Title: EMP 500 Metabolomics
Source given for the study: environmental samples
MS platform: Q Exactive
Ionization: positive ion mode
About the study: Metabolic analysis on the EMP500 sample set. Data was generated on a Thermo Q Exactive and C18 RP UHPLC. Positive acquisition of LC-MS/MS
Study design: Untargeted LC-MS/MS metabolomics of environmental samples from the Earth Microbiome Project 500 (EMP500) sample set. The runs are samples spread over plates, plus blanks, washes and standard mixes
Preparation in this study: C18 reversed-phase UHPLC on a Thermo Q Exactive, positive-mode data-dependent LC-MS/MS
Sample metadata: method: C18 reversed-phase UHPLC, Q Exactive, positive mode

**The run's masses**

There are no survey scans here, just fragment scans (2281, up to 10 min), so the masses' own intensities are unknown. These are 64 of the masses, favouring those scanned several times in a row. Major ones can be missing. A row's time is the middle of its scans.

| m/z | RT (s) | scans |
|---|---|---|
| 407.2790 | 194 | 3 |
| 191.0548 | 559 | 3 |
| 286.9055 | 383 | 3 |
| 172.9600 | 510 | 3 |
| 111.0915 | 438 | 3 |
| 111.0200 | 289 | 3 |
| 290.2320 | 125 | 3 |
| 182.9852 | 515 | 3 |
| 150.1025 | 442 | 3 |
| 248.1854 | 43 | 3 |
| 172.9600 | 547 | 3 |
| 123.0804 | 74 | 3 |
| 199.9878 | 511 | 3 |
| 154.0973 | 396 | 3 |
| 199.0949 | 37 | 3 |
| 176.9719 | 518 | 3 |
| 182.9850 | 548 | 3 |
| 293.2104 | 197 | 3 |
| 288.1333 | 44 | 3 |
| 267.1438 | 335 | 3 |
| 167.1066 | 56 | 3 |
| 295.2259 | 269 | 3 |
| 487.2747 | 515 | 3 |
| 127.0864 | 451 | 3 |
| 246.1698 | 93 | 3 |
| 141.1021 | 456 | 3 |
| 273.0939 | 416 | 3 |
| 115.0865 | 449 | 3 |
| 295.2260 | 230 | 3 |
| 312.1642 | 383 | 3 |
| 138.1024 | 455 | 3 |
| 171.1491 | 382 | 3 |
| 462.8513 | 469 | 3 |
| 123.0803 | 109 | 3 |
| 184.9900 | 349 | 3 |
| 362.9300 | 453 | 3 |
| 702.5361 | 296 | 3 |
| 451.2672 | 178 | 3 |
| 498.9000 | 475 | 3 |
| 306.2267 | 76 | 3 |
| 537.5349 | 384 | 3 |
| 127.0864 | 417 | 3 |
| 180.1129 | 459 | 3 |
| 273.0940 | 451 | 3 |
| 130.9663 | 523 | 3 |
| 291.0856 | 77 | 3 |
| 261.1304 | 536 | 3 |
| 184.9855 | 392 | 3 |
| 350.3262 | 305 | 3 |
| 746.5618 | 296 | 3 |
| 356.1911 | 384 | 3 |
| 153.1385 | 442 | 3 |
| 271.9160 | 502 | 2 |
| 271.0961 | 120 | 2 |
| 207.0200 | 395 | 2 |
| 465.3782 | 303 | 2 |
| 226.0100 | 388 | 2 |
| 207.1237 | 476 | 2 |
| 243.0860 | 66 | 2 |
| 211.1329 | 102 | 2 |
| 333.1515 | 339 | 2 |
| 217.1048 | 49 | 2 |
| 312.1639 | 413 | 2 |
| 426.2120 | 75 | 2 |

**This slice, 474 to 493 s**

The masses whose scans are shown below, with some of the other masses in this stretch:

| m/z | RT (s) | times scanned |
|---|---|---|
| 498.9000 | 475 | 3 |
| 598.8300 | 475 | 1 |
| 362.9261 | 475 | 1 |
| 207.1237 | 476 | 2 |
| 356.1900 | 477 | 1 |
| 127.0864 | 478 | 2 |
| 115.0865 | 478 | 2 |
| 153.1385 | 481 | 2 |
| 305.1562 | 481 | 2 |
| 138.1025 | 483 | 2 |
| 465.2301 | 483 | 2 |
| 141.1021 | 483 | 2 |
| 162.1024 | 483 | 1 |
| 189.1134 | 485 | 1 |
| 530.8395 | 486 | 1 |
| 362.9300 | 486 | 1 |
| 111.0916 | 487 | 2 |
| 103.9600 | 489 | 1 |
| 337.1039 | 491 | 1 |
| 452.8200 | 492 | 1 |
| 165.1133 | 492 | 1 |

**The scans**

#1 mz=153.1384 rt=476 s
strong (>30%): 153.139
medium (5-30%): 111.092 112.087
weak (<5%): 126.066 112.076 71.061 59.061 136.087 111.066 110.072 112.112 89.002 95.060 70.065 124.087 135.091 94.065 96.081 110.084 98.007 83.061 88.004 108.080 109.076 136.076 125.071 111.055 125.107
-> Mass differences fit C2H4 to 125.107, C3H6 to 111.092, C2H7N to 108.080, C3H9N to 94.065. Ion formula probably C9H17N2+.

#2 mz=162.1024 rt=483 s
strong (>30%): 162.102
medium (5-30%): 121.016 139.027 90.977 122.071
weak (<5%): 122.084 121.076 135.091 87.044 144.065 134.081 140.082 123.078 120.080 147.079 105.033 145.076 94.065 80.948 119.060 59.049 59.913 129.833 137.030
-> Mass differences fit HCN to 135.091. Ion formula probably C9H12N3+. This spectrum alone may not be enough to confirm it.

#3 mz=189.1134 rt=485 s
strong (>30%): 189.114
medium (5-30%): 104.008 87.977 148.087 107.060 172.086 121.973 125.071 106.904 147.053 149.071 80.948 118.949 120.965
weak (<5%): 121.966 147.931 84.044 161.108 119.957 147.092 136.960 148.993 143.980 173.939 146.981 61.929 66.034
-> Mass differences fit NH3 to 172.086. Ion formula probably C10H13N4+.

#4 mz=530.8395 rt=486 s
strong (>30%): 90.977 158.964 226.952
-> Likely salt cluster ion: C5H9O12Cl2Na7K+.

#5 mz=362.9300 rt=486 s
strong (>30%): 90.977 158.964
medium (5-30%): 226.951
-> Likely salt cluster ion.

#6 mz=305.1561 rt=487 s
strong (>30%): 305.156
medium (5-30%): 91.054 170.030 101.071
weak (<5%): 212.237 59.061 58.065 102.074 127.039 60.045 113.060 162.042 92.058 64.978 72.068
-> Small ions: 101.071 C4H9N2O+, 91.054 C7H7+, 60.045 C2H6NO+, 59.061 C2H7N2+, 58.065 C3H8N+. Often a marker: 91.054 (benzyl or tropylium); isomers are possible. No formula scored well. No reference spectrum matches.

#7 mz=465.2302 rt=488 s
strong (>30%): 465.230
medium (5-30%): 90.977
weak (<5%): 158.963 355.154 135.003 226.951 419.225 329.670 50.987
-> Mass differences fit CH2O2 to 419.225. The ion is C19H38NaO11+. This ion alone may not settle the call.

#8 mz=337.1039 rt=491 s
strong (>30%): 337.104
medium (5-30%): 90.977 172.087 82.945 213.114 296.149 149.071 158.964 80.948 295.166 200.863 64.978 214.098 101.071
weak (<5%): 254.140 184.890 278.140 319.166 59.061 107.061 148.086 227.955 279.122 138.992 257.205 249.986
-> Small ions: 172.087 C10H10N3+, 148.086 C8H10N3+, 107.061 C6H7N2+, 101.071 C4H9N2O+, 59.061 C2H7N2+. No formula scored well. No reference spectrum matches.

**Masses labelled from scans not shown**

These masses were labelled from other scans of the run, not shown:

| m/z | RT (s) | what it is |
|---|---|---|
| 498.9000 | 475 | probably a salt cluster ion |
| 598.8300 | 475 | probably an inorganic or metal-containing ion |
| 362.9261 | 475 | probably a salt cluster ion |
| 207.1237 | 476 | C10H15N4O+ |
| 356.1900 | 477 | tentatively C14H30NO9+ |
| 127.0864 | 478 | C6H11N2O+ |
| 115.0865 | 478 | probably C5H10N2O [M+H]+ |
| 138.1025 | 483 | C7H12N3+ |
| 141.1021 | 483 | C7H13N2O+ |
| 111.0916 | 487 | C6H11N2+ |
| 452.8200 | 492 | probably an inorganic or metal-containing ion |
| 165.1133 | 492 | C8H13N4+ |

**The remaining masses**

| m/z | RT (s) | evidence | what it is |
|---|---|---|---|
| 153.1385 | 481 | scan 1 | tentatively C9H17N2+ |
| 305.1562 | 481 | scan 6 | unlabelled |
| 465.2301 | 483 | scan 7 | probably C19H38NaO11+ |
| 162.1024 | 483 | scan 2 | tentatively C9H12N3+ |
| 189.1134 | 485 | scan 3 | tentatively C10H13N4+ |
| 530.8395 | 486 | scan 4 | probably a salt cluster ion |
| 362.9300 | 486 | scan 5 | probably a salt cluster ion |
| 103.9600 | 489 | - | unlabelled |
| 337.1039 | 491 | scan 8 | unlabelled |